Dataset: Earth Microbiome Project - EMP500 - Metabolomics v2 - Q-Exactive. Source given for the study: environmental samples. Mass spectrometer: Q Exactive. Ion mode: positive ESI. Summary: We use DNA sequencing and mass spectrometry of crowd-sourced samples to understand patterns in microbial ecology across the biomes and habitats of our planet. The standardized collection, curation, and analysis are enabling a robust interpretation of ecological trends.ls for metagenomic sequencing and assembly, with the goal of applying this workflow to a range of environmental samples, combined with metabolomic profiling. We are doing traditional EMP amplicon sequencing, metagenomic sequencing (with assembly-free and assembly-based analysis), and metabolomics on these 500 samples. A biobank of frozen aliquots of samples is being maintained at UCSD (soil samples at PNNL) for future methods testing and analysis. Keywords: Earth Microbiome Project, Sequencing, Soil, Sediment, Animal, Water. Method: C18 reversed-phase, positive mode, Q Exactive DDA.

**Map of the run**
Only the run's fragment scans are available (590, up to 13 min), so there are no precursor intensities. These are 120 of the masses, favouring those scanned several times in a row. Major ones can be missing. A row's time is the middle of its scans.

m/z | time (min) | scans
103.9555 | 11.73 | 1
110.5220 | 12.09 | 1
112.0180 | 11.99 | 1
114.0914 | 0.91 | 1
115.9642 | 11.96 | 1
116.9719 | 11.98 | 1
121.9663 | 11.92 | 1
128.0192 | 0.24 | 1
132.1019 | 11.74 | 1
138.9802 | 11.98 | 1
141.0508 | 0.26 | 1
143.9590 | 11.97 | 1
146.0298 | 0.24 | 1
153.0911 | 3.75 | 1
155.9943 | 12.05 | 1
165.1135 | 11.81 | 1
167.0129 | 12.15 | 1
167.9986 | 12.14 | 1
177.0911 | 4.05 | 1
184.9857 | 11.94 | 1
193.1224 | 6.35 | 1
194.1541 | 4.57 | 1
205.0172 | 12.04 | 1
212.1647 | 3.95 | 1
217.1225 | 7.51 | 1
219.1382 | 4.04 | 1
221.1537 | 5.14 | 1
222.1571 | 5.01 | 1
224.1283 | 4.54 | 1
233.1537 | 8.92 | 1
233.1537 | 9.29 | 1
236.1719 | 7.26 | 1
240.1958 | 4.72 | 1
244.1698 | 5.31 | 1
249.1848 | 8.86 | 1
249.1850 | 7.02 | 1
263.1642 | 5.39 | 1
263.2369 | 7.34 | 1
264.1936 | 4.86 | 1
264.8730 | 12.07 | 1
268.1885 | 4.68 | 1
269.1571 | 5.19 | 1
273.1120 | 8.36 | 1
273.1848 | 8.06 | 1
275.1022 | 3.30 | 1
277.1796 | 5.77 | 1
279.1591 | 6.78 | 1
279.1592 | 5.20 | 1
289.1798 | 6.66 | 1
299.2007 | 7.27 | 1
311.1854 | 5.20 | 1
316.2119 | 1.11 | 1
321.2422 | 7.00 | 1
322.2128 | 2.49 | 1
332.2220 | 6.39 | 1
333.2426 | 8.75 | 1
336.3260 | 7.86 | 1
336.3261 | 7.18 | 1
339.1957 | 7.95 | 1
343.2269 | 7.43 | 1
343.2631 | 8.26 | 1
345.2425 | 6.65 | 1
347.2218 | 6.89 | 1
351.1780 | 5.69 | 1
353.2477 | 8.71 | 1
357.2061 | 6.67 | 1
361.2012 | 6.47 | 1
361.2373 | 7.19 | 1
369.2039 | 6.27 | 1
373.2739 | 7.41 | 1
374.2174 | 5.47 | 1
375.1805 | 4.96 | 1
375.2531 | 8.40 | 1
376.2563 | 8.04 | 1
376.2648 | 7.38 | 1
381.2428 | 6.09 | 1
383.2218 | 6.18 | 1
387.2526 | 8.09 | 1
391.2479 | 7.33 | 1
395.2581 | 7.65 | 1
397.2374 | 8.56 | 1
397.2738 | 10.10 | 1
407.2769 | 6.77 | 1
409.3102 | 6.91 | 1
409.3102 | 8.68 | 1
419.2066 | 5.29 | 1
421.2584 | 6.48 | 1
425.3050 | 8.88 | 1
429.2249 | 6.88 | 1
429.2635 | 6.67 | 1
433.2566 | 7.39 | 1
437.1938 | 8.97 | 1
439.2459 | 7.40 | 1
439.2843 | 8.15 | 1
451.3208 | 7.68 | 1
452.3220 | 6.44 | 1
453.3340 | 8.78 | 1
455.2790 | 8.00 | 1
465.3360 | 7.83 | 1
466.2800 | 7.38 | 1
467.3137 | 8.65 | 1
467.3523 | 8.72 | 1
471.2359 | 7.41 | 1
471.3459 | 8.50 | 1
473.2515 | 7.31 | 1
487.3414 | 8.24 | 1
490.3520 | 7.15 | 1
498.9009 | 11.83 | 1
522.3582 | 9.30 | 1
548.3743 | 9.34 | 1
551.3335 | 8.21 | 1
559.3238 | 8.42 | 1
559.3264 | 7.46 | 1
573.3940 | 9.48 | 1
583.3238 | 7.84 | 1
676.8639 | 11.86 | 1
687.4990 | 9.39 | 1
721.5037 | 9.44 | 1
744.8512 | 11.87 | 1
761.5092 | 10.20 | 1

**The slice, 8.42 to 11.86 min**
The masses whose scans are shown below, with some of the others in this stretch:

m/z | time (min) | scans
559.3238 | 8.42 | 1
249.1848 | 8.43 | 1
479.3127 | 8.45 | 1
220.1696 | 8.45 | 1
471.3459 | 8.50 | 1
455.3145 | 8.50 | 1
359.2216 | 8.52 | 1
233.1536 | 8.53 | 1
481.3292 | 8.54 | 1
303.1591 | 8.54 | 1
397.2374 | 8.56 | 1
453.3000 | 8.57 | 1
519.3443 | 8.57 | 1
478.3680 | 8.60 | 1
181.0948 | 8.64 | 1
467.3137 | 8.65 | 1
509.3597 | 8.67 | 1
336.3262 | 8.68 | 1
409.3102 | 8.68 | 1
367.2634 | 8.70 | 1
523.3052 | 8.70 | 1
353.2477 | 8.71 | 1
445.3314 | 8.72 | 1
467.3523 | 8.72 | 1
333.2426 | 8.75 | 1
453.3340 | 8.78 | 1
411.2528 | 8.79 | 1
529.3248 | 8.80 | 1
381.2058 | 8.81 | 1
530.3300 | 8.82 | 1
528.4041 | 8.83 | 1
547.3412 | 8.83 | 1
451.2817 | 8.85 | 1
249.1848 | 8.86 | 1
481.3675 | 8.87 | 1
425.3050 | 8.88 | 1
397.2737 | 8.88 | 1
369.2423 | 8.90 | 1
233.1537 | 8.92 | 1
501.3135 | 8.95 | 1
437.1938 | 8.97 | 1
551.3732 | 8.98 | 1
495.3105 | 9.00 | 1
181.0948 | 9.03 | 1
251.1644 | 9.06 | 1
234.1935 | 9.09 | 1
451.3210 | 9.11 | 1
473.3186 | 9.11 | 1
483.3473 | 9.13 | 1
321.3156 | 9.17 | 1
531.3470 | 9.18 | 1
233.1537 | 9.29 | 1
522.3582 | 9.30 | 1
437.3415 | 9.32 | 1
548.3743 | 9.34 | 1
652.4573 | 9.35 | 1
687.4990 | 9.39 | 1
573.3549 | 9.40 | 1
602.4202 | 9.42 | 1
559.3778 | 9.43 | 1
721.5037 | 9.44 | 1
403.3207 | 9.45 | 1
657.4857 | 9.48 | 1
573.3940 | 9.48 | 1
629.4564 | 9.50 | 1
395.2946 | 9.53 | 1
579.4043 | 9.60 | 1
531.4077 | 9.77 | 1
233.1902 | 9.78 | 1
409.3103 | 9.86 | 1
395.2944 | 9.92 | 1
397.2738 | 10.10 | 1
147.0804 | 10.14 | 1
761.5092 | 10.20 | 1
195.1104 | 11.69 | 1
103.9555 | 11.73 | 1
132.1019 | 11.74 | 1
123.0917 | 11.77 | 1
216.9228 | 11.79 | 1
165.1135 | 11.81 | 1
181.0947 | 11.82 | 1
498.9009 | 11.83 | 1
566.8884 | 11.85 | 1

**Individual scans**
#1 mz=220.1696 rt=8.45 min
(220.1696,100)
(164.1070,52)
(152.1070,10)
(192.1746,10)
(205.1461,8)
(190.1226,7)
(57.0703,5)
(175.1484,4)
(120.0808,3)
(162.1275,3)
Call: Ion C14H22NO+, likely [M+H]+ of C14H21NO; structure open. Estimated probability 0.96.
Peak assignments: 57.0703: C4H9+; 120.0808: C8H10N+; 152.1070: C9H14NO+ loss of C5H8; 162.1275: C11H16N+ loss of C3H6O; 164.1070: C10H14NO+ loss of C4H8; 175.1484: C13H19+ loss of CH3NO; 190.1226: C12H16NO+ loss of C2H6; 192.1746: C13H22N+ loss of CO; 205.1461: C13H19NO+•; 220.1696: C14H22NO+ precursor

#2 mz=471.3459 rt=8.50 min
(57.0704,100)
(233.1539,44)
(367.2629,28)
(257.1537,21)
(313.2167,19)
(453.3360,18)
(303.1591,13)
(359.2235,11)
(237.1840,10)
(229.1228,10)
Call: The ion is C30H47O4+. Estimated probability 0.99.
Peak assignments: 57.0704: C4H9+; 229.1228: C15H17O2+; 233.1539: C15H21O2+; 237.1840: C15H25O2+; 257.1537: C17H21O2+; 303.1591: C18H23O4+; 313.2167: C21H29O2+; 367.2629: C25H35O2+; 453.3360: C30H45O3+ loss of H2O

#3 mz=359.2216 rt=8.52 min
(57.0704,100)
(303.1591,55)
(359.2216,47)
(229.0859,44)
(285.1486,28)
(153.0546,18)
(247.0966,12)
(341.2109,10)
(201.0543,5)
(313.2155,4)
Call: The ion is C22H31O4+. Estimated probability 0.99.
Peak assignments: 57.0704: C4H9+; 153.0546: C8H9O3+; 201.0543: C12H9O3+; 229.0859: C14H13O3+; 247.0966: C14H15O4+; 285.1486: C18H21O3+ loss of C4H10O; 303.1591: C18H23O4+ loss of C4H8; 341.2109: C22H29O3+ loss of H2O; 359.2216: C22H31O4+ precursor

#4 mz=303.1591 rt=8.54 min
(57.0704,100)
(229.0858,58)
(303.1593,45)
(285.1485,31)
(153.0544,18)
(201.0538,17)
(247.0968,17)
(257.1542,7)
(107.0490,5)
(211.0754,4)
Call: The ion is C18H23O4+. Estimated probability 0.99.
Peak assignments: 57.0704: C4H9+; 107.0490: C7H7O+; 153.0544: C8H9O3+; 201.0538: C12H9O3+; 229.0858: C14H13O3+ loss of C4H10O; 247.0968: C14H15O4+ loss of C4H8; 257.1542: C17H21O2+ loss of CH2O2; 285.1485: C18H21O3+ loss of H2O; 303.1593: C18H23O4+ precursor

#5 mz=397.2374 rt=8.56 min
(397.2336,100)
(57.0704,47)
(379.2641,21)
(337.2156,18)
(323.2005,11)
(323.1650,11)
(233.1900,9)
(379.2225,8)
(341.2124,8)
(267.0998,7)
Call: Neutral losses: C2H4O2 to 337.2156. By mass alone: 57.0704 C4H9+.

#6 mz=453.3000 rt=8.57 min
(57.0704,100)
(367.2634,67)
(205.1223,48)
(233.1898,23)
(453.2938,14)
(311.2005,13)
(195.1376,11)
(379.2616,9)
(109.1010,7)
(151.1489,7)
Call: Best ion formula, uncertain: C29H41O4+. Estimated probability 0.68.
Peak assignments: 57.0704: C4H9+; 109.1010: C8H13+; 151.1489: C11H19+; 195.1376: C12H19O2+; 205.1223: C13H17O2+; 233.1898: C16H25O+; 311.2005: C21H27O2+; 367.2634: C25H35O2+ loss of C4H6O2

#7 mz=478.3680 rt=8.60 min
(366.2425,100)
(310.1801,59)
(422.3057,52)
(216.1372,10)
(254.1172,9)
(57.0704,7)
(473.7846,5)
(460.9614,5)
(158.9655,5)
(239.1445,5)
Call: Best ion formula, uncertain: C32H48NO2+. Estimated probability 0.59.
Peak assignments: 57.0704: C4H9+; 254.1172: C16H16NO2+; 310.1801: C20H24NO2+; 366.2425: C24H32NO2+; 422.3057: C28H40NO2+ loss of C4H8

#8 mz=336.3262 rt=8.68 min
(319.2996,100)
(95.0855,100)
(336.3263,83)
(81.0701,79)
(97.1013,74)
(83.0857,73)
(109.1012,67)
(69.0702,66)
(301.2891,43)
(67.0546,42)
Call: Ion C22H42NO+, likely [M+H]+ of C22H41NO; structure open. Estimated probability 0.93.
Peak assignments: 67.0546: C5H7+; 69.0702: C5H9+; 81.0701: C6H9+; 83.0857: C6H11+; 95.0855: C7H11+; 97.1013: C7H13+; 109.1012: C8H13+; 301.2891: C22H37+ loss of H2O + NH3; 319.2996: C22H39O+ loss of NH3; 336.3263: C22H42NO+ precursor

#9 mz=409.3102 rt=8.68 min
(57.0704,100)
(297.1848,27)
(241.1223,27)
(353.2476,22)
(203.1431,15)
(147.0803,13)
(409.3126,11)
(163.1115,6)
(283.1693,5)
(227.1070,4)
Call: Ion C28H41O2+, likely [M+H]+ of C28H40O2; structure open. Estimated probability 0.83.
Candidates for C28H40O2 [M+H]+, with the chance of each: CC(C)(C)C1=CC(=C2C=C(C(C)(C)C)C(=O)C(C(C)(C)C)=C2)C=C(C(C)(C)C)C1=O (20%); CC(C)(C)C1=CC(=C2C=C(C(C)(C)C)C(=O)C(C(C)(C)C)=C2)C(=O)C(C(C)(C)C)=C1 (5%); CC(C)(C)C1=CC(=C2C=C(C(C)(C)C)C=C(C(C)(C)C)C2=O)C(=O)C(C(C)(C)C)=C1 (3%); something else (72%)
Peak assignments: 57.0704: C4H9+; 147.0803: C10H11O+; 163.1115: C11H15O+; 203.1431: C14H19O+; 227.1070: C15H15O2+; 241.1223: C16H17O2+; 283.1693: C19H23O2+; 297.1848: C20H25O2+; 353.2476: C24H33O2+ loss of C4H8; 409.3126: C28H41O2+ precursor

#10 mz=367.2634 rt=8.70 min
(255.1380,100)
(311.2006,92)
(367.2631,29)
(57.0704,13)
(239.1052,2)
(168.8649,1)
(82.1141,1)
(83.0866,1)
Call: Best ion formula, uncertain: C25H35O2+. Estimated probability 0.83.
Peak assignments: 57.0704: C4H9+; 255.1380: C17H19O2+; 311.2006: C21H27O2+ loss of C4H8; 367.2631: C25H35O2+ precursor

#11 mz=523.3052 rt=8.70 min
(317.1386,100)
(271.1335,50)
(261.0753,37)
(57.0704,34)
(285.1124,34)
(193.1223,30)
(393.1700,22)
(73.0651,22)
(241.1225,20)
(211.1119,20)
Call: Best ion formula, uncertain: C32H43O6+. Estimated probability 0.79.
Peak assignments: 57.0704: C4H9+; 73.0651: C4H9O+; 193.1223: C12H17O2+; 211.1119: C15H15O+; 241.1225: C16H17O2+; 261.0753: C14H13O5+; 271.1335: C17H19O3+; 285.1124: C17H17O4+; 317.1386: C18H21O5+; 393.1700: C24H25O5+

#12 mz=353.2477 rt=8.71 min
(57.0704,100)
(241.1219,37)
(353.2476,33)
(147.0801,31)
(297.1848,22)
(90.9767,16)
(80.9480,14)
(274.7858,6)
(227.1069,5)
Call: The ion is C24H33O2+. Estimated probability 1.00.
Peak assignments: 57.0704: C4H9+; 147.0801: C10H11O+; 227.1069: C15H15O2+; 241.1219: C16H17O2+; 297.1848: C20H25O2+ loss of C4H8; 353.2476: C24H33O2+ precursor

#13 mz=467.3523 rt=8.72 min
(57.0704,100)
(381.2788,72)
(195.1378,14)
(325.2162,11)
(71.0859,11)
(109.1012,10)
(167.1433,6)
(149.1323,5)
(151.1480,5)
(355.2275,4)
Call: Best ion formula, uncertain: C31H47O3+. Estimated probability 0.81.
Peak assignments: 57.0704: C4H9+; 71.0859: C5H11+; 109.1012: C8H13+; 149.1323: C11H17+; 151.1480: C11H19+; 167.1433: C11H19O+; 195.1378: C12H19O2+; 325.2162: C22H29O2+; 355.2275: C23H31O3+; 381.2788: C26H37O2+ loss of C5H10O

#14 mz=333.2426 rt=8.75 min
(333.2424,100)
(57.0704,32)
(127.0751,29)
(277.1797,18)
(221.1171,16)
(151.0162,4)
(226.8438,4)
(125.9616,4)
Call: The ion is C21H33O3+. Estimated probability 0.97.
Peak assignments: 57.0704: C4H9+; 127.0751: C7H11O2+; 221.1171: C13H17O3+; 277.1797: C17H25O3+ loss of C4H8; 333.2424: C21H33O3+ precursor

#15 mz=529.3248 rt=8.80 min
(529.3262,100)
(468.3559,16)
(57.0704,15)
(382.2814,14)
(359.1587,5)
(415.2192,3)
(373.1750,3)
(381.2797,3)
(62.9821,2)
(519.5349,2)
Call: By mass alone: 57.0704 C4H9+.

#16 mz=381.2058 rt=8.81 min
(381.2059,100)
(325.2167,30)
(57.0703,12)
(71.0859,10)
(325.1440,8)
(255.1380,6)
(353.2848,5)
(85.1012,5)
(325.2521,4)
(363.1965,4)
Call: Best ion formula, uncertain: C24H29O4+. Estimated probability 0.85.
Peak assignments: 57.0703: C4H9+; 71.0859: C5H11+; 85.1012: C6H13+; 255.1380: C17H19O2+; 325.1440: C20H21O4+ loss of C4H8; 325.2167: C22H29O2+ loss of C2O2; 363.1965: C24H27O3+ loss of H2O; 381.2059: C24H29O4+ precursor

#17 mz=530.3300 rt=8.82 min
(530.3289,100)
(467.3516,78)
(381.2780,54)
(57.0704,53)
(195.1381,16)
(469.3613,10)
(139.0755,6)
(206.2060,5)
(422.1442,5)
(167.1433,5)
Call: Ranked ion formulas (unconfirmed): C31H48NO4S+, score 0.75. Top candidate: [M+H]+ of C31H47NO4S. If C31H48NO4S+: peaks explained: 467.3516 C31H47O3+, 381.2780 C26H37O2+, 195.1381 C12H19O2+, 167.1433 C11H19O+, 139.0755 C8H11O2+, 57.0704 C4H9+.

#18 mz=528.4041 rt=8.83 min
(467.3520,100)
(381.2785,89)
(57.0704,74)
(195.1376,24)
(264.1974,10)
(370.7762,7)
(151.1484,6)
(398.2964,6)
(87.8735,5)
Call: Ranked ion formulas (unconfirmed): C33H54NO4+, score 0.84. If C33H54NO4+: assigned product ions: 467.3520 C31H47O3+, 381.2785 C26H37O2+, 195.1376 C12H19O2+, 151.1484 C11H19+, 57.0704 C4H9+.

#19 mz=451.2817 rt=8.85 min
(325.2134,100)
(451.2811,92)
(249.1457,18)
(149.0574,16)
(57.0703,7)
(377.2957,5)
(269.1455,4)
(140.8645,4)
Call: The ion is C27H40NaO4+. Another ion of the same compound would help confirm this. Estimated probability 0.90.
Peak assignments: 57.0703: C4H9+; 149.0574: C7H10NaO2+; 249.1457: C13H22NaO3+; 325.2134: C20H30NaO2+; 451.2811: C27H40NaO4+ precursor

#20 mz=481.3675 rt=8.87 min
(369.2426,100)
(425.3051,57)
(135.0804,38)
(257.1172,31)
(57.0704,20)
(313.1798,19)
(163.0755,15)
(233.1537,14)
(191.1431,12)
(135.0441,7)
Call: Best ion formula, uncertain: C32H49O3+. Estimated probability 0.69.
Peak assignments: 57.0704: C4H9+; 135.0441: C8H7O2+; 135.0804: C9H11O+; 163.0755: C10H11O2+; 191.1431: C13H19O+; 233.1537: C15H21O2+; 257.1172: C16H17O3+; 313.1798: C20H25O3+; 369.2426: C24H33O3+; 425.3051: C28H41O3+ loss of C4H8

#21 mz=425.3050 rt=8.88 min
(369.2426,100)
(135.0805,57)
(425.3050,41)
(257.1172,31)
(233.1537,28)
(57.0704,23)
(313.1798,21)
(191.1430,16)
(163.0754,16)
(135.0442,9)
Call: The ion is C28H41O3+. Estimated probability 0.99.
Peak assignments: 57.0704: C4H9+; 135.0442: C8H7O2+; 135.0805: C9H11O+; 163.0754: C10H11O2+; 191.1430: C13H19O+; 233.1537: C15H21O2+; 257.1172: C16H17O3+; 313.1798: C20H25O3+; 369.2426: C24H33O3+ loss of C4H8; 425.3050: C28H41O3+ precursor

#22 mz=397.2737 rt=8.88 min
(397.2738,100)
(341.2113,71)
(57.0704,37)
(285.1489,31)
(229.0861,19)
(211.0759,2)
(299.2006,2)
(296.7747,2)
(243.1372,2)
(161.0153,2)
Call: The ion is C26H37O3+. Estimated probability 0.99.
Peak assignments: 57.0704: C4H9+; 229.0861: C14H13O3+; 285.1489: C18H21O3+; 341.2113: C22H29O3+ loss of C4H8; 397.2738: C26H37O3+ precursor

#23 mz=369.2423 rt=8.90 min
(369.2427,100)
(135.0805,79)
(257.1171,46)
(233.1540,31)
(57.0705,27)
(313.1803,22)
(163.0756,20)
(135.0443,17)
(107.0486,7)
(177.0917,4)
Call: The ion is C24H33O3+. Estimated probability 0.96.
Peak assignments: 57.0705: C4H9+; 107.0486: C7H7O+; 135.0443: C8H7O2+; 135.0805: C9H11O+; 163.0756: C10H11O2+; 177.0917: C11H13O2+; 233.1540: C15H21O2+; 257.1171: C16H17O3+; 313.1803: C20H25O3+ loss of C4H8; 369.2427: C24H33O3+ precursor

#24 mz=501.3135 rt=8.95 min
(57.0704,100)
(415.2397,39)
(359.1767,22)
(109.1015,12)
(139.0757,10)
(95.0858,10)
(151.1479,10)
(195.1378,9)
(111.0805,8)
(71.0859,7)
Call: Ranked ion formulas (unconfirmed): C30H46O4P+, score 0.72. If C30H46O4P+: fragments: 415.2397 C25H36O3P+, 359.1767 C21H28O3P+, 151.1479 C11H19+, 111.0805 C7H11O+, 109.1015 C8H13+, 95.0858 C7H11+, 71.0859 C5H11+, 57.0704 C4H9+.

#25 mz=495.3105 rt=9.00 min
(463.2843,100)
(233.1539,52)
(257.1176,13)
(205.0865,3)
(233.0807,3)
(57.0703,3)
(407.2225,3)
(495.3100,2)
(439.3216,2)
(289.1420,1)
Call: Best ion formula, uncertain: C31H43O5+. Estimated probability 0.77.
Peak assignments: 233.1539: C15H21O2+; 257.1176: C16H17O3+; 463.2843: C30H39O4+ loss of CH4O; 495.3100: C31H43O5+ precursor

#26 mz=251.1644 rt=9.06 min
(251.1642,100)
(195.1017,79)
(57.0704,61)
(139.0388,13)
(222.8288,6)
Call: Tentatively 3,5-Di-Tert-Butyl-4-Hydroxybenzoic Acid, CC(C)(C)c1cc(C(=O)O)cc(C(C)(C)C)c1O (C15H22O3, [M+H]+). Estimated probability 0.53. Class: Benzene and substituted derivatives.
Candidates for C15H22O3 [M+H]+, with the chance of each: 3,5-Di-Tert-Butyl-4-Hydroxybenzoic Acid, CC(C)(C)c1cc(C(=O)O)cc(C(C)(C)C)c1O (53%); something else (47%)
Peak assignments: 57.0704: C4H9+; 139.0388: C7H7O3+; 195.1017: C11H15O3+ loss of C4H8; 251.1642: C15H23O3+ precursor

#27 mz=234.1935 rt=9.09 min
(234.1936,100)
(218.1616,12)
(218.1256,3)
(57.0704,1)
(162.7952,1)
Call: Best ion formula, uncertain: C16H25O+. The selected precursor is its M+1 isotope peak.

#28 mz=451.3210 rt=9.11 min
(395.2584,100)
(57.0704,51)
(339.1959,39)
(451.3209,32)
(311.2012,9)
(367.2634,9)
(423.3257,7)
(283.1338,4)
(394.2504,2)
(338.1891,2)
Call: The ion is C30H43O3+. Estimated probability 0.99.
Peak assignments: 57.0704: C4H9+; 311.2012: C21H27O2+; 339.1959: C22H27O3+; 367.2634: C25H35O2+ loss of C5H8O; 395.2584: C26H35O3+ loss of C4H8; 423.3257: C29H43O2+ loss of CO; 451.3209: C30H43O3+ precursor

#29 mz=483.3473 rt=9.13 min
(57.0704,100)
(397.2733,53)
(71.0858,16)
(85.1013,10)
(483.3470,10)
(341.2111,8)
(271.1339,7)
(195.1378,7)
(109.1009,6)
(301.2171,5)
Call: The ion is C31H47O4+. Estimated probability 0.99.
Peak assignments: 57.0704: C4H9+; 71.0858: C5H11+; 85.1013: C6H13+; 109.1009: C8H13+; 195.1378: C12H19O2+; 271.1339: C17H19O3+; 301.2171: C20H29O2+; 341.2111: C22H29O3+; 397.2733: C26H37O3+ loss of C5H10O; 483.3470: C31H47O4+ precursor

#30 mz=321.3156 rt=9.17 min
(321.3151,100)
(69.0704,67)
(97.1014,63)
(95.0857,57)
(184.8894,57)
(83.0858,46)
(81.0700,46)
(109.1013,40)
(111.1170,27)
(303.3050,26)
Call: The ion is C22H41O+. Estimated probability 1.00.
Peak assignments: 69.0704: C5H9+; 81.0700: C6H9+; 83.0858: C6H11+; 95.0857: C7H11+; 97.1014: C7H13+; 109.1013: C8H13+; 111.1170: C8H15+; 303.3050: C22H39+ loss of H2O; 321.3151: C22H41O+ precursor

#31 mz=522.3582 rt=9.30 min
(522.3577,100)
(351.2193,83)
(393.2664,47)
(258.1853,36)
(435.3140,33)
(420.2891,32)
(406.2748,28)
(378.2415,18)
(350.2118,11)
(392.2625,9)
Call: Ranked ion formulas (unconfirmed): C33H48NO4+, score 0.79. If C33H48NO4+: assigned product ions: 420.2891 C28H38NO2+, 406.2748 C27H36NO2+, 378.2415 C25H32NO2+, 350.2118 C23H28NO2+, 258.1853 C17H24NO+.

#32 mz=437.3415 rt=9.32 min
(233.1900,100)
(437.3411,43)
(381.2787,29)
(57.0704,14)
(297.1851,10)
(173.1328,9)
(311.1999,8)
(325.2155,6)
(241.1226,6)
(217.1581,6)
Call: The ion is C30H45O2+. Estimated probability 0.98.
Candidates for C30H44O2 [M+H]+, with the chance of each: COc1c(C(C)(C)C)cc(C=C2C=C(C(C)(C)C)C(=O)C(C(C)(C)C)=C2)cc1C(C)(C)C (17%); CC(C)(C)c1cc(C=Cc2cc(C(C)(C)C)c(O)c(C(C)(C)C)c2)cc(C(C)(C)C)c1O (10%); something else (73%)
Peak assignments: 57.0704: C4H9+; 173.1328: C13H17+; 217.1581: C15H21O+; 233.1900: C16H25O+; 241.1226: C16H17O2+; 297.1851: C20H25O2+; 311.1999: C21H27O2+; 325.2155: C22H29O2+; 381.2787: C26H37O2+ loss of C4H8; 437.3411: C30H45O2+ precursor

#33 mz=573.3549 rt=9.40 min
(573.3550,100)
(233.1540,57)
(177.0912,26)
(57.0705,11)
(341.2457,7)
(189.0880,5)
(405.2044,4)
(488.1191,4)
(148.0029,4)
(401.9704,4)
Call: Ranked ion formulas (unconfirmed): C35H50NaO5+, score 0.09. By mass alone: 57.0705 C4H9+.

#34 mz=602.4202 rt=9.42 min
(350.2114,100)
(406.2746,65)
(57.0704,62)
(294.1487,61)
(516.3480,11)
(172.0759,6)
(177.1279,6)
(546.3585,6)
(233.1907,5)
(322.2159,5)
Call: Ranked ion formulas (unconfirmed): C39H56NO4+, score 0.66. If C39H56NO4+: fragment formulas: 546.3585 C35H48NO4+, 516.3480 C34H46NO3+, 406.2746 C27H36NO2+, 350.2114 C23H28NO2+, 322.2159 C22H28NO+, 294.1487 C19H20NO2+, 233.1907 C16H25O+, 177.1279 C12H17O+, 172.0759 C11H10NO+, 57.0704 C4H9+.

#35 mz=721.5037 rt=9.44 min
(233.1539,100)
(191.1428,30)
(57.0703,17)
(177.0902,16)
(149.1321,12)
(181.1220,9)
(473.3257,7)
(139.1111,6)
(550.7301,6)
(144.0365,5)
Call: By mass alone: 149.1321 C11H17+, 57.0703 C4H9+.

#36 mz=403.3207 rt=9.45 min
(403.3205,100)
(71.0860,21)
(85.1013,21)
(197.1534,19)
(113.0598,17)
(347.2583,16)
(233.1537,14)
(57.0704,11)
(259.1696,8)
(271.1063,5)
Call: The ion is C26H43O3+. Estimated probability 0.99.
Peak assignments: 57.0704: C4H9+; 71.0860: C5H11+; 85.1013: C6H13+; 113.0598: C6H9O2+; 197.1534: C12H21O2+; 233.1537: C15H21O2+; 259.1696: C17H23O2+; 347.2583: C22H35O3+ loss of C4H8; 403.3205: C26H43O3+ precursor

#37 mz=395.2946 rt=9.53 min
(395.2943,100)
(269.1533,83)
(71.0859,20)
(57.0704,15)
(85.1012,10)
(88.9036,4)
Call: Formula only (level 4): ion C27H39O2+; adduct uncertain.
Peak assignments: 57.0704: C4H9+; 71.0859: C5H11+; 85.1012: C6H13+; 269.1533: C18H21O2+; 395.2943: C27H39O2+ precursor

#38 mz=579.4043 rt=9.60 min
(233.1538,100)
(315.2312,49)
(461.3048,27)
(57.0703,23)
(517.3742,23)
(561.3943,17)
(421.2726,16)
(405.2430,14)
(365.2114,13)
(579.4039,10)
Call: Best ion formula, uncertain: C37H55O5+. Estimated probability 0.72.
Peak assignments: 57.0703: C4H9+; 233.1538: C15H21O2+; 315.2312: C21H31O2+; 365.2114: C24H29O3+; 405.2430: C27H33O3+; 421.2726: C28H37O3+; 461.3048: C31H41O3+; 561.3943: C37H53O4+ loss of H2O; 579.4039: C37H55O5+ precursor

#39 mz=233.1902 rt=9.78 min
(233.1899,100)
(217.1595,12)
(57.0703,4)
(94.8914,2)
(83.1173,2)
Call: Ion C16H25O+, likely [M+H]+ of C16H24O; structure open. Estimated probability 0.71.
Peak assignments: 57.0703: C4H9+; 217.1595: C15H21O+ loss of CH4; 233.1899: C16H25O+ precursor

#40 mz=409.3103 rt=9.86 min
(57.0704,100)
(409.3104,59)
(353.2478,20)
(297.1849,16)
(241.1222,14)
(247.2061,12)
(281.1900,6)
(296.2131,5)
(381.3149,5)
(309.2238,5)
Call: The ion is C28H41O2+. Estimated probability 0.99.
Peak assignments: 57.0704: C4H9+; 241.1222: C16H17O2+; 247.2061: C17H27O+; 281.1900: C20H25O+; 297.1849: C20H25O2+; 353.2478: C24H33O2+ loss of C4H8; 381.3149: C27H41O+ loss of CO; 409.3104: C28H41O2+ precursor

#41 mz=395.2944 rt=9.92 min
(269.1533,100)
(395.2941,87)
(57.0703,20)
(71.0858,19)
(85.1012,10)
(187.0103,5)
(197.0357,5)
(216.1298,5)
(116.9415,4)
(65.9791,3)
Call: Ranked ion formulas (unconfirmed): C27H39O2+, score 0.86. If C27H39O2+: assigned product ions: 269.1533 C18H21O2+, 85.1012 C6H13+, 71.0858 C5H11+, 57.0703 C4H9+.

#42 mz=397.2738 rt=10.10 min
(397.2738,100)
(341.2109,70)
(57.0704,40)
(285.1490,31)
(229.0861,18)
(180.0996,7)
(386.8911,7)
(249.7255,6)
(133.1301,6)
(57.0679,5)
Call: Ion C26H37O3+, likely [M+H]+ of C26H36O3; structure open. Estimated probability 0.78.
Peak assignments: 57.0704: C4H9+; 229.0861: C14H13O3+; 285.1490: C18H21O3+; 341.2109: C22H29O3+ loss of C4H8; 397.2738: C26H37O3+ precursor

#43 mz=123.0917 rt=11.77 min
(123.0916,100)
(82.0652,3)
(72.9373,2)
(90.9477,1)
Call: The ion is C7H11N2+. Estimated probability 1.00.
Peak assignments: 82.0652: C5H8N+ loss of C2H3N; 123.0916: C7H11N2+ precursor

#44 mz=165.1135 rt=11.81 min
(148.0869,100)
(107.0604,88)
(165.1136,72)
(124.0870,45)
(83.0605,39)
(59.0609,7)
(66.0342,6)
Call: The ion is C8H13N4+. Estimated probability 1.00.
Peak assignments: 59.0609: C2H7N2+; 66.0342: C4H4N+ loss of C4H9N3; 83.0605: C4H7N2+ loss of C4H6N2; 107.0604: C6H7N2+ loss of C2H6N2; 124.0870: C6H10N3+ loss of C2H3N; 148.0869: C8H10N3+ loss of NH3; 165.1136: C8H13N4+ precursor

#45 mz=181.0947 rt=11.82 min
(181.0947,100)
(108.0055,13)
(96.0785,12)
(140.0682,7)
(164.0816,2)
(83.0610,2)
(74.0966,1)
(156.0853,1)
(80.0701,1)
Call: Ion C7H14N2NaO2+, likely [M+Na]+ of C7H14N2O2; structure open. Estimated probability 0.97.
Candidates for C7H14N2O2 [M+Na]+, with the chance of each: N-(diethylcarbamoyl)acetamide, CCN(CC)C(=O)NC(C)=O (14%); something else (86%)
Peak assignments: 74.0966: C4H12N+; 83.0610: C4H7N2+ loss of C3H7NaO2; 96.0785: C4H11NNa+ loss of C3H3NO2; 108.0055: C3H3NNaO2+ loss of C4H11N; 140.0682: C5H11NNaO2+ loss of C2H3N; 181.0947: C7H14N2NaO2+ precursor

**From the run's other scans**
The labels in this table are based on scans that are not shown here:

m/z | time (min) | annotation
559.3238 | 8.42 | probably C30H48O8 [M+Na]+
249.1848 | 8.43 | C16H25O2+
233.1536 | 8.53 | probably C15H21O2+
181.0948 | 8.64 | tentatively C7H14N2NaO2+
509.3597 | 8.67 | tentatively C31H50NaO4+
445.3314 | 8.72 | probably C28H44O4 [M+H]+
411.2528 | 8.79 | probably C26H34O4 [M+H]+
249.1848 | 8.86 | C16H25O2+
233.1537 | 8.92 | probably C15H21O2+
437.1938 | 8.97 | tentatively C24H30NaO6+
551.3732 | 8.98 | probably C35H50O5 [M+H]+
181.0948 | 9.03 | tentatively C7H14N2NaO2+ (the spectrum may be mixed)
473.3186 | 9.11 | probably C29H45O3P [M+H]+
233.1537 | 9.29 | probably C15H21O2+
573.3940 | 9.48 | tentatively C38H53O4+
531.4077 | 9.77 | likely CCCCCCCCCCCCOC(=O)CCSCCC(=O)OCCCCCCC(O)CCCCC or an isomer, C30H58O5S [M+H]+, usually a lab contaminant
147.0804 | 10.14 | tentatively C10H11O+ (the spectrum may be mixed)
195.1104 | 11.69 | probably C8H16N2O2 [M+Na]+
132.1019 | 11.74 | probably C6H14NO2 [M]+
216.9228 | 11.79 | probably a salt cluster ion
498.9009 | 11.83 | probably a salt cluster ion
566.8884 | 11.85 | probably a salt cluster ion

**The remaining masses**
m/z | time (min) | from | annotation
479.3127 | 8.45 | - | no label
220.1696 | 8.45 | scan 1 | probably C14H21NO [M+H]+
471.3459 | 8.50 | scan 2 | C30H47O4+
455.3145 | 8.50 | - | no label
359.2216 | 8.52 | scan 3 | C22H31O4+
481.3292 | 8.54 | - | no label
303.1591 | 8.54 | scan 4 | C18H23O4+
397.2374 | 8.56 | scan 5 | no label
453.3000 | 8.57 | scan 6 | tentatively C29H41O4+
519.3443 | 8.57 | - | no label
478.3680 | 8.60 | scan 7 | tentatively C32H48NO2+
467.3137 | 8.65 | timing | probably [M+Na]+ of the molecule that gives 445.3314 (C28H44O4)
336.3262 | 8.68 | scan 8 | probably C22H41NO [M+H]+
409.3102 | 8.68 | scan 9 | probably C28H40O2 [M+H]+
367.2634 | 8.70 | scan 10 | tentatively C25H35O2+
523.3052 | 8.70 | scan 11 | tentatively C32H43O6+
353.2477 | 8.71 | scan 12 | C24H33O2+
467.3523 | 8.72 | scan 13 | tentatively C31H47O3+
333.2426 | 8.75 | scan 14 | C21H33O3+
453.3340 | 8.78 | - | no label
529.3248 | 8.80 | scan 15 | no label
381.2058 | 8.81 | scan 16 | tentatively C24H29O4+
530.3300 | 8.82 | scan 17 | no label
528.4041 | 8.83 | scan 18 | no label
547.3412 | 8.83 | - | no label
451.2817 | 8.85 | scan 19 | probably C27H40NaO4+
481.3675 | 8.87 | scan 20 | tentatively C32H49O3+
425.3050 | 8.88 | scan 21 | C28H41O3+
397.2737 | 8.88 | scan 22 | C26H37O3+
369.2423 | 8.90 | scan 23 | C24H33O3+
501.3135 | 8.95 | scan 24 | no label
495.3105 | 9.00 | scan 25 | tentatively C31H43O5+
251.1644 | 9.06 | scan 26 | tentatively 3,5-Di-Tert-Butyl-4-Hydroxybenzoic Acid, C15H22O3 [M+H]+, usually a lab contaminant
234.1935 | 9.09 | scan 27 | perhaps an isotope peak of C16H25O+
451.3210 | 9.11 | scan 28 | C30H43O3+
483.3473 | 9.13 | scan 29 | C31H47O4+
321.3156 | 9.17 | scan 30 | C22H41O+
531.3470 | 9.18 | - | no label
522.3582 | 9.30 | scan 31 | no label
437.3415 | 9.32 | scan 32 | C30H45O2+
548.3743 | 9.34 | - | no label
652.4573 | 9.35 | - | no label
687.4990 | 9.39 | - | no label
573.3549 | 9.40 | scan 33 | no label
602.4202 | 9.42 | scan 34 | no label
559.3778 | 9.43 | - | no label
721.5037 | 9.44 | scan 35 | no label
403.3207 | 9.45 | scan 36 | C26H43O3+
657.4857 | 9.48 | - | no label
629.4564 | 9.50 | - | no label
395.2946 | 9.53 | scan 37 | C27H39O2+
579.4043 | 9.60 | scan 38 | tentatively C37H55O5+
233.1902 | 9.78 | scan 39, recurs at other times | probably C16H24O [M+H]+ (perhaps background, or a peak's tail)
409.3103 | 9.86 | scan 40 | C28H41O2+
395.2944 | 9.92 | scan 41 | no label
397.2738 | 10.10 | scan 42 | probably C26H36O3 [M+H]+
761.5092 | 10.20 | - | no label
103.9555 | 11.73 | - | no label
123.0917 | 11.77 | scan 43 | C7H11N2+
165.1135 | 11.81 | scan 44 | C8H13N4+
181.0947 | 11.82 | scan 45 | probably C7H14N2O2 [M+Na]+

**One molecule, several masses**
- At 8.72 min, 2 masses probably come from one molecule, C28H44O4: 445.3314 [M+H]+ and 467.3137 [M+Na]+.